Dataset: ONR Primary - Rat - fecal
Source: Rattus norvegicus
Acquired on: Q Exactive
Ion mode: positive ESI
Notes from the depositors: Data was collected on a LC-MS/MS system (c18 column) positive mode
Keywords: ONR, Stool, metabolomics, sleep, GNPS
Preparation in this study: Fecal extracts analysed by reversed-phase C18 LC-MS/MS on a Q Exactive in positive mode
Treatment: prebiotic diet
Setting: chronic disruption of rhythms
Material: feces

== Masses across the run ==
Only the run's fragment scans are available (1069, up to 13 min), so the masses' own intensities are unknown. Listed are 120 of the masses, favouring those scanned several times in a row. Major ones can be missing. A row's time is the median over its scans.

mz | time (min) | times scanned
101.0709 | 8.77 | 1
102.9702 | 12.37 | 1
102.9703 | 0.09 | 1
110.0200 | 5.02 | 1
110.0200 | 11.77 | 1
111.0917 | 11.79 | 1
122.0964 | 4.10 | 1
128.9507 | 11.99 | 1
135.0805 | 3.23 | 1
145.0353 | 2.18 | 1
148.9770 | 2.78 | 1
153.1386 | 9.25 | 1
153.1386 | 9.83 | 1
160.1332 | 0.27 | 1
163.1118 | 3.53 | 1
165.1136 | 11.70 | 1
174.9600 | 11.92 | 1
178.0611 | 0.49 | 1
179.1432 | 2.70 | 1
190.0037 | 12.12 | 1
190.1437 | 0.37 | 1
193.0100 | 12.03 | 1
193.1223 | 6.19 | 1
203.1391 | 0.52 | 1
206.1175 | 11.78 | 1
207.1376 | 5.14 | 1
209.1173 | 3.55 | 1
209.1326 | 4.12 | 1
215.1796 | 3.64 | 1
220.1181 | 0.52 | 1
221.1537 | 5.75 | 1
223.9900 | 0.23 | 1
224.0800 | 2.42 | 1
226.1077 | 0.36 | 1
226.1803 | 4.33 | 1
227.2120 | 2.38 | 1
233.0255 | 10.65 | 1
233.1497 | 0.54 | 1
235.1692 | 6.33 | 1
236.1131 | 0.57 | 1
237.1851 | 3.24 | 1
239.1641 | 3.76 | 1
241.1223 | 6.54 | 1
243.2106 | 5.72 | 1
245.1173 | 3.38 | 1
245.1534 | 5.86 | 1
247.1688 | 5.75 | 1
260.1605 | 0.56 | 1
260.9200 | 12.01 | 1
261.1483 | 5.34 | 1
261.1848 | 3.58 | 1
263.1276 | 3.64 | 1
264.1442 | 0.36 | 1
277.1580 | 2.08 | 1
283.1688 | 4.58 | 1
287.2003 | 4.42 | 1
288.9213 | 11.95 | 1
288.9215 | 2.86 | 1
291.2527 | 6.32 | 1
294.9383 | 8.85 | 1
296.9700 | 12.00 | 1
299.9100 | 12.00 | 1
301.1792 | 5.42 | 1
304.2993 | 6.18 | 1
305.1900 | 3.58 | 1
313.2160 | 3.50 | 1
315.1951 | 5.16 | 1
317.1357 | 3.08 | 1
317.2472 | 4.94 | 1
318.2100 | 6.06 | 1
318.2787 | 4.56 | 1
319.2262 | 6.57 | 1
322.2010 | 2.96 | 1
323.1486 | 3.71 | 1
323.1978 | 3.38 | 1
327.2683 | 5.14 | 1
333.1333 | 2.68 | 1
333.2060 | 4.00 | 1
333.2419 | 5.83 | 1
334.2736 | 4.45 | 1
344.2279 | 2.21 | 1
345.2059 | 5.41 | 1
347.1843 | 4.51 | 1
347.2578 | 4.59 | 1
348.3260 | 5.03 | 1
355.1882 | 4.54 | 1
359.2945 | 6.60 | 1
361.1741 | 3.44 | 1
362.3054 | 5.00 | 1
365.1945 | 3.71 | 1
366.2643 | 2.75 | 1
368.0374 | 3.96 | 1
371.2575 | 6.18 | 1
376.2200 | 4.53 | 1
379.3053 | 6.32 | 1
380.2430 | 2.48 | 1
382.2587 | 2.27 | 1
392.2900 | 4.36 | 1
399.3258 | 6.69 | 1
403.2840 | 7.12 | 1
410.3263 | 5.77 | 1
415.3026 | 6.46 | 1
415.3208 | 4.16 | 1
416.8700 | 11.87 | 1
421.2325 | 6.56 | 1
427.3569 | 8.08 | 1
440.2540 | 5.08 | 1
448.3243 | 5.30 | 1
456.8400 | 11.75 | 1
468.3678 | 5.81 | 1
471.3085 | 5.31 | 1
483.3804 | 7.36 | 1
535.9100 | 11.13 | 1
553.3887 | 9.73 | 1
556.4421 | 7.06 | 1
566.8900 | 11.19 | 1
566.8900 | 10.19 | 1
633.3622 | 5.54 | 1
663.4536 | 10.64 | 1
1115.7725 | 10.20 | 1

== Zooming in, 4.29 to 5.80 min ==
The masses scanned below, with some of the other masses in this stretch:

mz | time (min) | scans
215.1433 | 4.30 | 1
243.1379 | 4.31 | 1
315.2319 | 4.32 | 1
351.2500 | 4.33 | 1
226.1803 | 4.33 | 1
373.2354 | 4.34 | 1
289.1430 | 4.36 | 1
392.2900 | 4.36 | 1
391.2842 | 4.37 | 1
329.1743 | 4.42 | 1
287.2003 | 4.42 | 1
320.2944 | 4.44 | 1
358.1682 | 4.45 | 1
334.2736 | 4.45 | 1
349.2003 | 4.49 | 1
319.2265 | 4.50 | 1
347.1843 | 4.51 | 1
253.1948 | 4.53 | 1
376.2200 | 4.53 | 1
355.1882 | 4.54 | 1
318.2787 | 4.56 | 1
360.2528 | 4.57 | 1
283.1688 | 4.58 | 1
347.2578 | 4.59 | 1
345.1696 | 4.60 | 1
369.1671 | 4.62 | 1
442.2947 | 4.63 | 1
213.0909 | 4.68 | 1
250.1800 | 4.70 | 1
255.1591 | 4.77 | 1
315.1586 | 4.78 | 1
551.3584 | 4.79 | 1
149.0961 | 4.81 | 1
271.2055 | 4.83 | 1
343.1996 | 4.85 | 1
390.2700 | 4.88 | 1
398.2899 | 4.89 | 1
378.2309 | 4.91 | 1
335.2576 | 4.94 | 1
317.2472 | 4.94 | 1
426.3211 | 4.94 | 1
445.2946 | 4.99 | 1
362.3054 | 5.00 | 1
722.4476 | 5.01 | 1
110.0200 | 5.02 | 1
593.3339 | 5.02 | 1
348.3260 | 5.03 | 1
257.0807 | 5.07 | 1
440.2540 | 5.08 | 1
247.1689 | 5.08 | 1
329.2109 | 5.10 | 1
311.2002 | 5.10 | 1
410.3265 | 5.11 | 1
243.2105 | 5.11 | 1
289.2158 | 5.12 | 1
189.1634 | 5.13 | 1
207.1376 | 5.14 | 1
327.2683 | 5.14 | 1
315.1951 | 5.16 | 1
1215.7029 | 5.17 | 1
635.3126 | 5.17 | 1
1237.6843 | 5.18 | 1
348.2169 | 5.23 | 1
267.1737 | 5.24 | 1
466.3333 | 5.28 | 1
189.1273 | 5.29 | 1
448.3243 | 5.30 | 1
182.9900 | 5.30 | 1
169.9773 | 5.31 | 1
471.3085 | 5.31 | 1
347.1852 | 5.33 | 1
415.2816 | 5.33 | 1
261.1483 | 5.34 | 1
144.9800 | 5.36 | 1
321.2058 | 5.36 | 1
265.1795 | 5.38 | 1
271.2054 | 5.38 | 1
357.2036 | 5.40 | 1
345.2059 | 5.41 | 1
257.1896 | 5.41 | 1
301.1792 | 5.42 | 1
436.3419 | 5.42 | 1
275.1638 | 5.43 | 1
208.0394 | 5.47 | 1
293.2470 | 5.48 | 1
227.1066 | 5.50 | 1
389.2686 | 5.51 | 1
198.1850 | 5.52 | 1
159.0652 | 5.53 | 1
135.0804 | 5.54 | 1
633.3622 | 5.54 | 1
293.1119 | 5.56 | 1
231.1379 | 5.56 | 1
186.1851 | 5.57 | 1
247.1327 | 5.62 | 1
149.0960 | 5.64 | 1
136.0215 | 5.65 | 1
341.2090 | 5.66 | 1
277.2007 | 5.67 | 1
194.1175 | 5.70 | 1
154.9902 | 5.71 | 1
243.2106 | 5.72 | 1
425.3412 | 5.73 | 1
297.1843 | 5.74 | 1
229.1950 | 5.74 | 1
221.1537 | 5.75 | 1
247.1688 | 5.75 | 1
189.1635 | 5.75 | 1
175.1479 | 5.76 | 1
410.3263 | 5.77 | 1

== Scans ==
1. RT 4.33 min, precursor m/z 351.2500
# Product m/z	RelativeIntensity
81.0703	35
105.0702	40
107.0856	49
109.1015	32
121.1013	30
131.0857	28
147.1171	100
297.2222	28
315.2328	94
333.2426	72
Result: Small ions: 147.1171 C11H15+, 131.0857 C10H11+, 121.1013 C9H13+, 109.1015 C8H13+, 107.0856 C8H11+, 105.0702 C8H9+, 81.0703 C6H9+.

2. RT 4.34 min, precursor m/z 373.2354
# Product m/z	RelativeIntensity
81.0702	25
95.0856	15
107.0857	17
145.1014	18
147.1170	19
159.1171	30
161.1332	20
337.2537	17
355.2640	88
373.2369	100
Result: Best ion formula, uncertain: C21H34NaO4+.
Candidates for C21H34O4 [M+Na]+, with the chance of each: Tetrahydrocorticosterone, CC12CC(O)C3C(CCC4CC(O)CCC43C)C1CCC2C(=O)CO (38%); none of these (62%)
Assigned peaks: 81.0702 C6H9+; 95.0856 C7H11+; 107.0857 C8H11+; 145.1014 C11H13+; 147.1170 C11H15+; 159.1171 C12H15+; 161.1332 C12H17+; 373.2369 C21H34NaO4+ precursor

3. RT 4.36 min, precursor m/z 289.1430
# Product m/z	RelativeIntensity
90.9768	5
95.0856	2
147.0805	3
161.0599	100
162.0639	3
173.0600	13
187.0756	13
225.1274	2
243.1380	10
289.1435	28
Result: [M+H]+ of C17H20O4; best candidate, uncertain: CC1(C(=O)O)CCCC2(C)c3ccc(O)cc3C(=O)CC12. Likely class: Prenol lipids.
Candidates for C17H20O4 [M+H]+, with the chance of each: CC1(C(=O)O)CCCC2(C)c3ccc(O)cc3C(=O)CC12 (66%); CC1(C(=O)O)CCCC2(C)c3cc(O)ccc3C(=O)CC12 (in silico) (3%); none of these (31%)
Assigned peaks: 161.0599 C10H9O2+; 173.0600 C11H9O2+; 187.0756 C12H11O2+; 243.1380 C16H19O2+ (loss of CH2O2); 289.1435 C17H21O4+ precursor

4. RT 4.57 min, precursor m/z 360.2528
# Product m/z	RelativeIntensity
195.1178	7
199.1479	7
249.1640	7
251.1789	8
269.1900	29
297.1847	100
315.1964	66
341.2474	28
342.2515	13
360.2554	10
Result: Best ion formula, uncertain: C22H34NO3+.
Assigned peaks: 195.1178 C15H15+; 199.1479 C15H19+; 249.1640 C19H21+; 251.1789 C19H23+; 269.1900 C19H25O+ (loss of C3H9NO2); 297.1847 C20H25O2+; 315.1964 C20H27O3+ (loss of C2H7N); 360.2554 C22H34NO3+ precursor

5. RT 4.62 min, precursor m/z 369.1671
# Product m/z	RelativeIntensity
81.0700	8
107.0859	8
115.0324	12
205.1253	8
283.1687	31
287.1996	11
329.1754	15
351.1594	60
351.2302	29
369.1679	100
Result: The ion is C20H26NaO5+. A better scan would help confirm this.

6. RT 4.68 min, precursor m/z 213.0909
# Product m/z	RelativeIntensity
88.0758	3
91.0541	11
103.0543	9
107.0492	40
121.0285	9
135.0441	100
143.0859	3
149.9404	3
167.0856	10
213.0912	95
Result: [M+H]+ of C14H12O2; best candidate, uncertain: Pinosylvin, Oc1cc(O)cc(C=Cc2ccccc2)c1.
Candidates for C14H12O2 [M+H]+, with the chance of each: Pinosylvin, Oc1cc(O)cc(C=Cc2ccccc2)c1 (61%); 2-phenyl-2,3-dihydro-1-benzofuran-4-ol, Oc1cccc2c1CC(c1ccccc1)O2 (4%); none of these (35%)
Assigned peaks: 91.0541 C7H7+; 103.0543 C8H7+; 107.0492 C7H7O+; 121.0285 C7H5O2+ (loss of C7H8); 135.0441 C8H7O2+ (loss of C6H6); 167.0856 C13H11+ (loss of CH2O2); 213.0912 C14H13O2+ precursor

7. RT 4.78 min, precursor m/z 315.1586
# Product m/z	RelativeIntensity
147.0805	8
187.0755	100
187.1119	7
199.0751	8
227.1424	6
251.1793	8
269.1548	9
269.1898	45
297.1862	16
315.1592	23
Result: Likely formula C19H22O4 ([M+H]+, ion C19H23O4+).
Candidates for C19H22O4 [M+H]+, with the chance of each: CC(=O)c1ccc2c(c1)C(=O)CC1C(C)(C(=O)O)CCCC21C (48%); none of these (52%)
Assigned peaks: 147.0805 C10H11O+; 187.0755 C12H11O2+; 187.1119 C13H15O+; 199.0751 C13H11O2+; 227.1424 C16H19O+ (loss of C3H4O3); 269.1548 C18H21O2+ (loss of CH2O2); 315.1592 C19H23O4+ precursor

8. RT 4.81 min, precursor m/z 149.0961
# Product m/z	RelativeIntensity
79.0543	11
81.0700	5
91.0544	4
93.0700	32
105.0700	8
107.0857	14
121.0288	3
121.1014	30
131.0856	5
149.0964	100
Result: The ion is C10H13O+.
Assigned peaks: 79.0543 C6H7+ (loss of C4H6O); 81.0700 C6H9+ (loss of C4H4O); 91.0544 C7H7+ (loss of C3H6O); 93.0700 C7H9+ (loss of C3H4O); 105.0700 C8H9+ (loss of C2H4O); 107.0857 C8H11+ (loss of C2H2O); 121.1014 C9H13+ (loss of CO); 131.0856 C10H11+ (loss of H2O); 149.0964 C10H13O+ precursor

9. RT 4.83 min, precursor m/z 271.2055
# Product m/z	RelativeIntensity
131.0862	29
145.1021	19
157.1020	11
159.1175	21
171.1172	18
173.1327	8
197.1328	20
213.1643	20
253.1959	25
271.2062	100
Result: The ion is C19H27O+.
Assigned peaks: 131.0862 C10H11+; 145.1021 C11H13+; 157.1020 C12H13+; 159.1175 C12H15+; 171.1172 C13H15+; 173.1327 C13H17+ (loss of C6H10O); 197.1328 C15H17+ (loss of C4H10O); 213.1643 C16H21+ (loss of C3H6O); 253.1959 C19H25+ (loss of H2O); 271.2062 C19H27O+ precursor

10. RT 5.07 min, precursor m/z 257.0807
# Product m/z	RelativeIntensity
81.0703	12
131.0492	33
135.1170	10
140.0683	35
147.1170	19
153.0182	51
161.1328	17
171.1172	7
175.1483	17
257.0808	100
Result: [M+H]+ of C15H12O4; best candidate, uncertain: Pinocembrin, O=C1CC(c2ccccc2)Oc2cc(O)cc(O)c21.

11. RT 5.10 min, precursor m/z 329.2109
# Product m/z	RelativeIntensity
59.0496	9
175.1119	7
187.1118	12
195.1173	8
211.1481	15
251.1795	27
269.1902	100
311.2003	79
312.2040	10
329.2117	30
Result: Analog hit: 9-hydroxy-7-(2-hydroxypropan-2-yl)-1,4a-dimethyl-2,3,4,9,10,10a-hexahydrophenanthrene-1-carboxylic acid | CC(C)(O)c1ccc2c(c1)C(O)CC1C(C)(C(=O)O)CCCC21C | [M+H-H2O]+ | delta +14.0157 | +CH2. That gives C21H29O3+. Reads as one more CH2 (methylated form or homolog). Treat the relationship as a lead only.
Assigned peaks: 59.0496 C3H7O+; 175.1119 C12H15O+; 195.1173 C15H15+; 211.1481 C16H19+; 251.1795 C19H23+ (loss of C2H6O3); 269.1902 C19H25O+ (loss of C2H4O2); 311.2003 C21H27O2+ (loss of H2O); 329.2117 C21H29O3+ precursor

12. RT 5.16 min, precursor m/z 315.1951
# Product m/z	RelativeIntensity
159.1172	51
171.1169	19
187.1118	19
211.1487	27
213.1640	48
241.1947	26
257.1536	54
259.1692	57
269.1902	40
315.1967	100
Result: The ion is C20H27O3+.
Assigned peaks: 159.1172 C12H15+; 171.1169 C13H15+; 187.1118 C13H15O+; 211.1487 C16H19+; 213.1640 C16H21+; 241.1947 C18H25+ (loss of C2H2O3); 257.1536 C17H21O2+ (loss of C3H6O); 259.1692 C17H23O2+ (loss of C3H4O); 269.1902 C19H25O+ (loss of CH2O2); 315.1967 C20H27O3+ precursor

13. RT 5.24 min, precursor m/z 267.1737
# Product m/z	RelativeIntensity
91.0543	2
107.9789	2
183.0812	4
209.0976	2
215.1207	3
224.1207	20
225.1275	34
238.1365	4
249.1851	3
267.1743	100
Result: Best ion formula, uncertain: C19H23O+. A better scan would help confirm this.
Candidates for C19H22O [M+H]+, with the chance of each: 4-benzylidene-2,6-di(propan-2-yl)cyclohexa-2,5-dien-1-one, CC(C)C1=CC(=Cc2ccccc2)C=C(C(C)C)C1=O (7%); CCCc1cccc2c1CC(=O)CC21CC2=CCC1C2 (5%); CC(C)c1ccc2c(c1)C1(CC(=O)C2)CC2=CCC1C2 (4%); CCCc1ccc2c(c1)C1(CC(=O)C2)CC2=CCC1C2 (3%); CC(C)c1ccc2c(c1)CC(=O)CC21CC2=CCC1C2 (3%); none of these (78%)
Assigned peaks: 91.0543 C7H7+; 183.0812 C13H11O+ (loss of C6H12); 224.1207 C16H16O+•; 225.1275 C16H17O+ (loss of C3H6); 267.1743 C19H23O+ precursor

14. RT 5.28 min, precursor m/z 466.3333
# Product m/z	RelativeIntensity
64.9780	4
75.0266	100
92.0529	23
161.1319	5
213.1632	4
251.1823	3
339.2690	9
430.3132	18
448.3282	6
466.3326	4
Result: Tentatively CSCCNC(=O)CCC(C)C1CCC2C3C(O)CC4CC(O)CCC4(C)C3CCC12C or a related isomer (C27H47NO3S, [M+H]+).
Candidates for C27H47NO3S [M+H]+, with the chance of each: CSCCNC(=O)CCC(C)C1CCC2C3C(O)CC4CC(O)CCC4(C)C3CCC12C (20%); CSCCNC(=O)CCC(C)C1CCC2C3CCC4CC(O)CCC4(C)C3CC(O)C12C (8%); CSCCNC(=O)CCC(C)C1CCC2C3CC(O)C4CC(O)CCC4(C)C3CCC12C (in silico) (5%); none of these (67%)
Assigned peaks: 75.0266 C3H7S+; 92.0529 C3H10NS+; 161.1319 C12H17+; 213.1632 C16H21+; 339.2690 C24H35O+; 430.3132 C27H44NOS+ (loss of 2 H2O); 466.3326 C27H48NO3S+ precursor

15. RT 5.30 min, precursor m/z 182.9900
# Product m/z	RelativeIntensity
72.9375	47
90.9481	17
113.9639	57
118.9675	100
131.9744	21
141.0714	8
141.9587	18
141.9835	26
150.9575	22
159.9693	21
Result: Likely inorganic or metal-containing ion.

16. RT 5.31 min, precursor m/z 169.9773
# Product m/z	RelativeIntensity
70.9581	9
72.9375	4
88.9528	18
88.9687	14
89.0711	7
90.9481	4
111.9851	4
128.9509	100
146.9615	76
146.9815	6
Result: Likely inorganic or metal-containing ion.

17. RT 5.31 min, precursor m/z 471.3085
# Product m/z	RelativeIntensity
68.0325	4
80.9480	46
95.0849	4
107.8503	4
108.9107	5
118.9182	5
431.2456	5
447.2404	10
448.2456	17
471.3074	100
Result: The ion is C27H44NaO5+. A better scan would help confirm this.

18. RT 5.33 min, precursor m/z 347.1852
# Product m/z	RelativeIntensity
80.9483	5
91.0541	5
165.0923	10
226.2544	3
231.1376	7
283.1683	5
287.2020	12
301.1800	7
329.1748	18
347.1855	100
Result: The ion is C20H27O5+.
Assigned peaks: 91.0541 C7H7+; 231.1376 C15H19O2+; 301.1800 C19H25O3+ (loss of CH2O2); 329.1748 C20H25O4+ (loss of H2O); 347.1855 C20H27O5+ precursor

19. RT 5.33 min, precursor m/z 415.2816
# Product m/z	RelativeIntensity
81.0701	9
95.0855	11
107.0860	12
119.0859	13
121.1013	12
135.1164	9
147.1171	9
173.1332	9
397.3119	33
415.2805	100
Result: Likely formula C24H40O4 ([M+Na]+, ion C24H40NaO4+).
Assigned peaks: 81.0701 C6H9+; 95.0855 C7H11+; 107.0860 C8H11+; 119.0859 C9H11+; 121.1013 C9H13+; 135.1164 C10H15+; 147.1171 C11H15+; 173.1332 C13H17+; 415.2805 C24H40NaO4+ precursor

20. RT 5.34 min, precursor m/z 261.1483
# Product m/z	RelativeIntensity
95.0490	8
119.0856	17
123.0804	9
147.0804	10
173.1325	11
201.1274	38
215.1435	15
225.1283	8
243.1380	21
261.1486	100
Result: The ion is C16H21O3+.
Assigned peaks: 95.0490 C6H7O+; 119.0856 C9H11+; 123.0804 C8H11O+; 147.0804 C10H11O+; 173.1325 C13H17+ (loss of C3H4O3); 201.1274 C14H17O+ (loss of C2H4O2); 215.1435 C15H19O+ (loss of CH2O2); 225.1283 C16H17O+ (loss of 2 H2O); 243.1380 C16H19O2+ (loss of H2O); 261.1486 C16H21O3+ precursor

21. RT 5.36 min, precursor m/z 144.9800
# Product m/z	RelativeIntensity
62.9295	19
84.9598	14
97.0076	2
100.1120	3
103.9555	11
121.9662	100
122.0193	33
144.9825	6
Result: Likely inorganic or metal-containing ion.

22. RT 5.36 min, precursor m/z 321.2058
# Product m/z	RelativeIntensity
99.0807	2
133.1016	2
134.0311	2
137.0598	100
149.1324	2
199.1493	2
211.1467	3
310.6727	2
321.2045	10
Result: Best ion formula, uncertain: C19H29O4+.
Candidates for C19H28O4 [M+H]+, with the chance of each: Gingerdione, CCCCCCCC(=O)CC(=O)CCc1ccc(O)c(OC)c1 (42%); none of these (58%)
Assigned peaks: 137.0598 C8H9O2+; 321.2045 C19H29O4+ precursor

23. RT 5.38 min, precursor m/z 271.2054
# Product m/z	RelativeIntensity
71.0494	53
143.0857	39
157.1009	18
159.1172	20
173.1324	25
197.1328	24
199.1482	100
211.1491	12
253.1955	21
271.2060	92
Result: The ion is C19H27O+.
Assigned peaks: 71.0494 C4H7O+; 143.0857 C11H11+; 157.1009 C12H13+; 159.1172 C12H15+; 173.1324 C13H17+ (loss of C6H10O); 197.1328 C15H17+ (loss of C4H10O); 199.1482 C15H19+ (loss of C4H8O); 211.1491 C16H19+ (loss of C3H8O); 253.1955 C19H25+ (loss of H2O); 271.2060 C19H27O+ precursor

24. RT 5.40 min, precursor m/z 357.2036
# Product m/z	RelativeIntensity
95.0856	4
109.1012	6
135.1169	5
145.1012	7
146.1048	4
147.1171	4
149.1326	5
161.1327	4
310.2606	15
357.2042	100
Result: Likely formula C20H30O4 ([M+Na]+, ion C20H30NaO4+).
Assigned peaks: 95.0856 C7H11+; 109.1012 C8H13+; 135.1169 C10H15+; 145.1012 C11H13+; 147.1171 C11H15+; 149.1326 C11H17+; 161.1327 C12H17+; 357.2042 C20H30NaO4+ precursor

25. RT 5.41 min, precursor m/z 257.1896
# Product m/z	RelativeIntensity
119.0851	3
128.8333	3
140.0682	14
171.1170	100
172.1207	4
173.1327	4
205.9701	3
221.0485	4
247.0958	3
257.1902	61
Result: Best ion formula, uncertain: C18H25O+.
Assigned peaks: 171.1170 C13H15+ (loss of C5H10O); 257.1902 C18H25O+ precursor

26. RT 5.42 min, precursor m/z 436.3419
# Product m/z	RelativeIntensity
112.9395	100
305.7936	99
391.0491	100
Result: Best ion formula, uncertain: C26H46NO4+.

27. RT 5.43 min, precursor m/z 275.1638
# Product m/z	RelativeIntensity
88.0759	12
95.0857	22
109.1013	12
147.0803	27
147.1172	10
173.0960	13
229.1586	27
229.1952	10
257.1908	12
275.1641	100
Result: [M+H]+ of C17H22O3; best candidate, uncertain: Podocarpic acid, CC1(C(=O)O)CCCC2(C)c3cc(O)ccc3CCC12.
Candidates for C17H22O3 [M+H]+, with the chance of each: Podocarpic acid, CC1(C(=O)O)CCCC2(C)c3cc(O)ccc3CCC12 (64%); 13-Hydroxy-8,11,13-podocarpatrien-18-oic acid, CC1(C(=O)O)CCCC2(C)c3ccc(O)cc3CCC12 (9%); Carbestrol, CCC1=C(c2ccc(OC)cc2)CCC(C(=O)O)C1C (3%); CC1(C)OC(=O)CCC2(C)c3cc(O)ccc3CCC12 (3%); none of these (21%)
Assigned peaks: 95.0857 C7H11+; 109.1013 C8H13+; 147.0803 C10H11O+; 147.1172 C11H15+; 173.0960 C12H13O+; 229.1586 C16H21O+ (loss of CH2O2); 275.1641 C17H23O3+ precursor

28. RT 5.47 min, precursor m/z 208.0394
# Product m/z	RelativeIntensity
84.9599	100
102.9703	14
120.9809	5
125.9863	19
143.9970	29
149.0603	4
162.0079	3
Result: Reads as calcium adduct ion (CaC7H10N3O2+).

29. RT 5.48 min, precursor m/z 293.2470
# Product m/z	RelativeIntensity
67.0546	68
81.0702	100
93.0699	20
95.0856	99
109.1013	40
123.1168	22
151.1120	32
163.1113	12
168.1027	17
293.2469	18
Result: A weak lead: FA 18:3 methyl ester, C19H32O2, [M+H]+.
Assigned peaks: 67.0546 C5H7+; 81.0702 C6H9+; 93.0699 C7H9+; 95.0856 C7H11+; 109.1013 C8H13+; 123.1168 C9H15+; 151.1120 C10H15O+; 163.1113 C11H15O+; 293.2469 C19H33O2+ precursor

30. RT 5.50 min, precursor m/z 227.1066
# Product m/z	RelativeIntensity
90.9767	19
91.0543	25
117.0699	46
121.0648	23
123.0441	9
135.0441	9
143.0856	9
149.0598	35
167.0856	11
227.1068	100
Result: [M+H]+ of C15H14O2; best candidate, uncertain: Pinosylvin methyl ether, COc1cc(O)cc(C=Cc2ccccc2)c1.
Candidates for C15H14O2 [M+H]+, with the chance of each: Pinosylvin methyl ether, COc1cc(O)cc(C=Cc2ccccc2)c1 (65%); C=C1C(OC)=CC(=O)C1C=Cc1ccccc1 (4%); 5-methoxy-2-[(E)-2-phenylethenyl]phenol, COc1ccc(C=Cc2ccccc2)c(O)c1 (3%); none of these (28%)
Assigned peaks: 91.0543 C7H7+; 117.0699 C9H9+; 121.0648 C8H9O+; 123.0441 C7H7O2+; 135.0441 C8H7O2+ (loss of C7H8); 143.0856 C11H11+ (loss of C4H4O2); 149.0598 C9H9O2+ (loss of C6H6); 167.0856 C13H11+ (loss of C2H4O2); 227.1068 C15H15O2+ precursor

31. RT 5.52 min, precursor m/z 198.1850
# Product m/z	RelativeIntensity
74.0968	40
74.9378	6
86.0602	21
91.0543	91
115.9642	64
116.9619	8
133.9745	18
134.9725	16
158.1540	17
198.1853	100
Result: Best ion formula, uncertain: C12H24NO+.
Assigned peaks: 74.0968 C4H12N+; 86.0602 C4H8NO+; 91.0543 C7H7+; 158.1540 C9H20NO+ (loss of C3H4); 198.1853 C12H24NO+ precursor

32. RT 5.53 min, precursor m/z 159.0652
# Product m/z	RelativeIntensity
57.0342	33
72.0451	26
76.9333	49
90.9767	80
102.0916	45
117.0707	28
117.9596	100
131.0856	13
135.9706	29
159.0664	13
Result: Best ion formula, uncertain: C7H11O4+.

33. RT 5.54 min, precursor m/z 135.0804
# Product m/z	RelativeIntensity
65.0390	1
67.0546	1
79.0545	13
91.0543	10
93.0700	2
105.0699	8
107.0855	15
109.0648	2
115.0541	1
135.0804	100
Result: The ion is C9H11O+.
Assigned peaks: 65.0390 C5H5+ (loss of C4H6O); 67.0546 C5H7+ (loss of C4H4O); 79.0545 C6H7+ (loss of C3H4O); 91.0543 C7H7+ (loss of C2H4O); 93.0700 C7H9+ (loss of C2H2O); 105.0699 C8H9+ (loss of CH2O); 107.0855 C8H11+ (loss of CO); 109.0648 C7H9O+ (loss of C2H2); 135.0804 C9H11O+ precursor

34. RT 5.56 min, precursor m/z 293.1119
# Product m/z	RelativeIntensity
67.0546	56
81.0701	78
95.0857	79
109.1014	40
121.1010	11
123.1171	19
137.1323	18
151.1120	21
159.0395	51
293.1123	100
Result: Small ions: 151.1120 C10H15O+, 123.1171 C9H15+, 121.1010 C9H13+, 109.1014 C8H13+, 95.0857 C7H11+, 81.0701 C6H9+, 67.0546 C5H7+.

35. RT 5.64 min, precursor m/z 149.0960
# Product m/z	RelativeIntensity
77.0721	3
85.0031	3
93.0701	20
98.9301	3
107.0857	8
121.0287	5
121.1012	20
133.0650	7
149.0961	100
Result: The ion is C10H13O+.
Assigned peaks: 93.0701 C7H9+ (loss of C3H4O); 107.0857 C8H11+ (loss of C2H2O); 121.1012 C9H13+ (loss of CO); 133.0650 C9H9O+ (loss of CH4); 149.0961 C10H13O+ precursor

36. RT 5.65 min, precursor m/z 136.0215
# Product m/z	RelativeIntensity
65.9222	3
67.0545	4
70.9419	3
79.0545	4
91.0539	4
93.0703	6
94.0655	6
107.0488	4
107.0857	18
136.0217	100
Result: Best ion formula, uncertain: C7H6NS+. A better scan would help confirm this.

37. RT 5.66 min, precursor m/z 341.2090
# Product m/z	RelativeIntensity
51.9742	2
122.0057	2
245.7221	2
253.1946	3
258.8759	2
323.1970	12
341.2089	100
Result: Best ion formula, uncertain: C20H30NaO3+.

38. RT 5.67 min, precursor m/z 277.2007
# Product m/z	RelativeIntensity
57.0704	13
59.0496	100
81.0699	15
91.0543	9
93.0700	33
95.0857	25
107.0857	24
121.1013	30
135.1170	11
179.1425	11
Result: Best ion formula, uncertain: C14H29O5+.
Assigned peaks: 57.0704 C4H9+; 59.0496 C3H7O+; 81.0699 C6H9+; 91.0543 C7H7+; 93.0700 C7H9+; 95.0857 C7H11+; 107.0857 C8H11+; 121.1013 C9H13+; 135.1170 C10H15+; 179.1425 C12H19O+

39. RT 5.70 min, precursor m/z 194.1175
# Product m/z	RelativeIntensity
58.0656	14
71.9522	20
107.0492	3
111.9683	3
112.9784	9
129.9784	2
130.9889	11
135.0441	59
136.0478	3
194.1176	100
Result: Likely formula C11H16NO2 ([M]+, ion C11H16NO2+).
Candidates for C11H16NO2 [M]+, with the chance of each: (4-carboxyphenyl)methyl-trimethylazanium, C[N+](C)(C)Cc1ccc(C(=O)O)cc1 (48%); (3-carboxyphenyl)methyl-trimethylazanium, C[N+](C)(C)Cc1cccc(C(=O)O)c1 (3%); none of these (49%)
Assigned peaks: 58.0656 C3H8N+; 107.0492 C7H7O+ (loss of C4H9NO); 135.0441 C8H7O2+ (loss of C3H9N); 194.1176 C11H16NO2+ precursor

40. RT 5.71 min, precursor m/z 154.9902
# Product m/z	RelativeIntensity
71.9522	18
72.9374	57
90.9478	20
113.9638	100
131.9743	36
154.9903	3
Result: Likely inorganic or metal-containing ion.

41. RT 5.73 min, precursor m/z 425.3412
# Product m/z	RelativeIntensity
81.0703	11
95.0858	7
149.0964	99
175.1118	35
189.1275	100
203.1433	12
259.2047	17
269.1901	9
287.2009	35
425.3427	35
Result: [M+H]+ of C29H44O2; best candidate, uncertain: alpha-Tocotrienol, CC(C)=CCCC(C)=CCCC(C)=CCCC1(C)CCc2c(C)c(O)c(C)c(C)c2O1.
Candidates for C29H44O2 [M+H]+, with the chance of each: alpha-Tocotrienol, CC(C)=CCCC(C)=CCCC(C)=CCCC1(C)CCc2c(C)c(O)c(C)c(C)c2O1 (61%); none of these (39%)
Assigned peaks: 81.0703 C6H9+; 95.0858 C7H11+; 149.0964 C10H13O+; 175.1118 C12H15O+; 189.1275 C13H17O+; 203.1433 C14H19O+; 269.1901 C19H25O+; 287.2009 C19H27O2+; 425.3427 C29H45O2+ precursor

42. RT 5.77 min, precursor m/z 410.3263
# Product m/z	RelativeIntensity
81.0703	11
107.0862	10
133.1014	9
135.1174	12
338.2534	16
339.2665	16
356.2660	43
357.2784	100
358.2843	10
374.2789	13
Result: [M+NH4]+ of C24H40O4; probably Deoxycholic acid, CC(CCC(=O)O)C1CCC2C3CCC4CC(O)CCC4(C)C3CC(O)C12C or a near isomer.
Candidates for C24H40O4 [M+NH4]+, with the chance of each: Deoxycholic acid, CC(CCC(=O)O)C1CCC2C3CCC4CC(O)CCC4(C)C3CC(O)C12C (34%); Hyodeoxycholic acid, CC(CCC(=O)O)C1CCC2C3CC(O)C4CC(O)CCC4(C)C3CCC12C (8%); ChenoDeoxyCholic acid, CC(CCC(=O)O)C1CCC2C3C(O)CC4CC(O)CCC4(C)C3CCC12C (8%); CC(CCC(=O)O)C1CCC2C3CCC4CC(O)CCC4(C)C3C(O)CC12C (4%); 11beta,12beta-Dihydroxy-5beta-cholan-24-oic Acid, CC(CCC(=O)O)C1CCC2C3CCC4CCCCC4(C)C3C(O)C(O)C12C (4%); none of these (42%)
Assigned peaks: 81.0703 C6H9+; 107.0862 C8H11+; 133.1014 C10H13+; 135.1174 C10H15+; 357.2784 C24H37O2+ (loss of 2 H2O + NH3)

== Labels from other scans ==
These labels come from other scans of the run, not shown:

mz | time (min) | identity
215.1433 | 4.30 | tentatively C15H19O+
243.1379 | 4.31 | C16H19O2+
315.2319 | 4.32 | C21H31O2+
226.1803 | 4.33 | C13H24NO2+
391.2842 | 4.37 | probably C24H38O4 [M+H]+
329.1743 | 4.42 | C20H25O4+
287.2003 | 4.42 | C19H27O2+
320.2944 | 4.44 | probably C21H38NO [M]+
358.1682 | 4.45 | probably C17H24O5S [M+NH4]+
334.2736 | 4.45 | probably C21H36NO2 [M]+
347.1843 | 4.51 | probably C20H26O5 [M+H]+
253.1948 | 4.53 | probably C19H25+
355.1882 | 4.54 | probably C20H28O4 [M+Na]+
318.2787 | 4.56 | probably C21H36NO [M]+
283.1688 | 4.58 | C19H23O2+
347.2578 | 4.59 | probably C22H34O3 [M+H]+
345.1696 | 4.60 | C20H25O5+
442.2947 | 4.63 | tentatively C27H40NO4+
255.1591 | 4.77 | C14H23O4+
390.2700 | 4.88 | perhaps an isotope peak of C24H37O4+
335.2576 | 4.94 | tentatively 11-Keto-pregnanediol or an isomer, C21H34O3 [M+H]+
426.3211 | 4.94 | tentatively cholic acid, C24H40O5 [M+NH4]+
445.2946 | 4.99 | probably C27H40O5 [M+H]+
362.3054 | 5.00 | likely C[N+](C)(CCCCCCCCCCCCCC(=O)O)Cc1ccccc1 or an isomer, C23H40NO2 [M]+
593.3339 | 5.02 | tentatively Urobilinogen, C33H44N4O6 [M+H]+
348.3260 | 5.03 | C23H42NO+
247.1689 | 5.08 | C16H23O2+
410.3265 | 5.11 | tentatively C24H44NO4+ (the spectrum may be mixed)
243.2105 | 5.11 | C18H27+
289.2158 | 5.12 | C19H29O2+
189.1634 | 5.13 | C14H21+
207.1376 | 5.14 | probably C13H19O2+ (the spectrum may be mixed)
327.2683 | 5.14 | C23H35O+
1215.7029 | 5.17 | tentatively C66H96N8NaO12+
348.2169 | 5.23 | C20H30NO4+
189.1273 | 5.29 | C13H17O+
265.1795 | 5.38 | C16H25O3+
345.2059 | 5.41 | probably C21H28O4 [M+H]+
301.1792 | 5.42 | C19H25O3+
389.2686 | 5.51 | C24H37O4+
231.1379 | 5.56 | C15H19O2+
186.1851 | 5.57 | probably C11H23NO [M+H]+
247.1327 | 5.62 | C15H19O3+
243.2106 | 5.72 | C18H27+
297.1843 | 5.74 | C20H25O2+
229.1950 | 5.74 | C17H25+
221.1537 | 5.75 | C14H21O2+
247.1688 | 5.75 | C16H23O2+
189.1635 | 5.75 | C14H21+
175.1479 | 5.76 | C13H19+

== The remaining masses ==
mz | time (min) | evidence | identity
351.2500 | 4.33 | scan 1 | not assigned
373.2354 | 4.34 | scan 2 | tentatively C21H34NaO4+
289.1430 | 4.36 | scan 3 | tentatively CC1(C(=O)O)CCCC2(C)c3ccc(O)cc3C(=O)CC12, C17H20O4 [M+H]+
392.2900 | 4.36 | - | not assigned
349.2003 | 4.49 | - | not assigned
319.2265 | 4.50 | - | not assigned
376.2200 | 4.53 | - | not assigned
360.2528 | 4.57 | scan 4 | tentatively C22H34NO3+
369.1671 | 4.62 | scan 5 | probably C20H26NaO5+
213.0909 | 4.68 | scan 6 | tentatively Pinosylvin, C14H12O2 [M+H]+
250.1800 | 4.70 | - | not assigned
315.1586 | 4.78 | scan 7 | probably C19H22O4 [M+H]+
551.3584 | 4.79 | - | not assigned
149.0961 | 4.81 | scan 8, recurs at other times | C10H13O+ (perhaps background, or a peak's tail)
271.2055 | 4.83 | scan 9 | C19H27O+
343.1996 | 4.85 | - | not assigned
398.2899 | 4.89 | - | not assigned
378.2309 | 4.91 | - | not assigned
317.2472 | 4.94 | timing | probably [M+H-H2O]+ of the molecule that gives 335.2576 (tentatively 11-Keto-pregnanediol or an isomer)
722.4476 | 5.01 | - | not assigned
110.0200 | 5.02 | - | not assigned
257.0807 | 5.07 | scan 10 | tentatively Pinocembrin, C15H12O4 [M+H]+
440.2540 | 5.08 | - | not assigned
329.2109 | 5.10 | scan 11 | C21H29O3+
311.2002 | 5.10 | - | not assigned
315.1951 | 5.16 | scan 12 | C20H27O3+
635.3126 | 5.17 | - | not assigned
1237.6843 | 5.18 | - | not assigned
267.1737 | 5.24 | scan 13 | tentatively C19H23O+
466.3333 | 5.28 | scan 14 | tentatively CSCCNC(=O)CCC(C)C1CCC2C3C(O)CC4CC(O)CCC4(C)C3CCC12C or an isomer, C27H47NO3S [M+H]+
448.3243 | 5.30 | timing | probably [M+H-H2O]+ of the molecule that gives 466.3333 (C27H47NO3S)
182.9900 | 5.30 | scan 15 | probably an inorganic or metal-containing ion
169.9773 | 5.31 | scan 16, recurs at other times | probably an inorganic or metal-containing ion (perhaps background, or a peak's tail)
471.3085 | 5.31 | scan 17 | probably C27H44NaO5+
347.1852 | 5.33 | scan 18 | C20H27O5+
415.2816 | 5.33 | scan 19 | probably C24H40O4 [M+Na]+
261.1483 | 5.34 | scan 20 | C16H21O3+
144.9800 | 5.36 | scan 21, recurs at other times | probably an inorganic or metal-containing ion (perhaps background, or a peak's tail)
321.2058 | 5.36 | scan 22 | tentatively C19H29O4+
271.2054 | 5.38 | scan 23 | C19H27O+
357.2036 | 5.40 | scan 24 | probably C20H30O4 [M+Na]+
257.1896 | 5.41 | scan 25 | tentatively C18H25O+
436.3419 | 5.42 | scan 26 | tentatively C26H46NO4+
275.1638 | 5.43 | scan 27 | tentatively Podocarpic acid, C17H22O3 [M+H]+
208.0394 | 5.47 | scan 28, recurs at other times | probably a calcium adduct ion (perhaps background, or a peak's tail)
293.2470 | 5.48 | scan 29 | tentatively FA 18:3 methyl ester, C19H32O2 [M+H]+
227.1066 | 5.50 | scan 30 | tentatively Pinosylvin methyl ether, C15H14O2 [M+H]+
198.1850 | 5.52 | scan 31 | tentatively C12H24NO+
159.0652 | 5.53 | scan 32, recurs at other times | tentatively C7H11O4+ (perhaps background, or a peak's tail)
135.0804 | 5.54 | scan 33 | C9H11O+
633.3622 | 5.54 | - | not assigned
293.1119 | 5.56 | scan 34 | not assigned
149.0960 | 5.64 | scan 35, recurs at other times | C10H13O+ (perhaps background, or a peak's tail)
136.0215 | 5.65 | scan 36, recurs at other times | tentatively C7H6NS+ (perhaps background, or a peak's tail)
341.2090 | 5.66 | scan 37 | tentatively C20H30NaO3+
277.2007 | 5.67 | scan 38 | tentatively C14H29O5+
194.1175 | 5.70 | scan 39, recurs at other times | probably C11H16NO2 [M]+ (perhaps background, or a peak's tail)
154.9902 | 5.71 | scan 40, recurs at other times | probably an inorganic or metal-containing ion (perhaps background, or a peak's tail)
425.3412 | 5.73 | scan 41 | tentatively alpha-Tocotrienol, C29H44O2 [M+H]+
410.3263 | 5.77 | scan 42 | likely Deoxycholic acid or an isomer, C24H40O4 [M+NH4]+

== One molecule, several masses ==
- At 4.94 min, 2 masses probably come from one molecule, tentatively 11-Keto-pregnanediol or an isomer (C21H34O3): 335.2576 [M+H]+ and 317.2472 [M+H-H2O]+.
- At 5.28 min, 2 masses probably come from one molecule, tentatively CSCCNC(=O)CCC(C)C1CCC2C3C(O)CC4CC(O)CCC4(C)C3CCC12C or an isomer (C27H47NO3S): 466.3333 [M+H]+ and 448.3243 [M+H-H2O]+.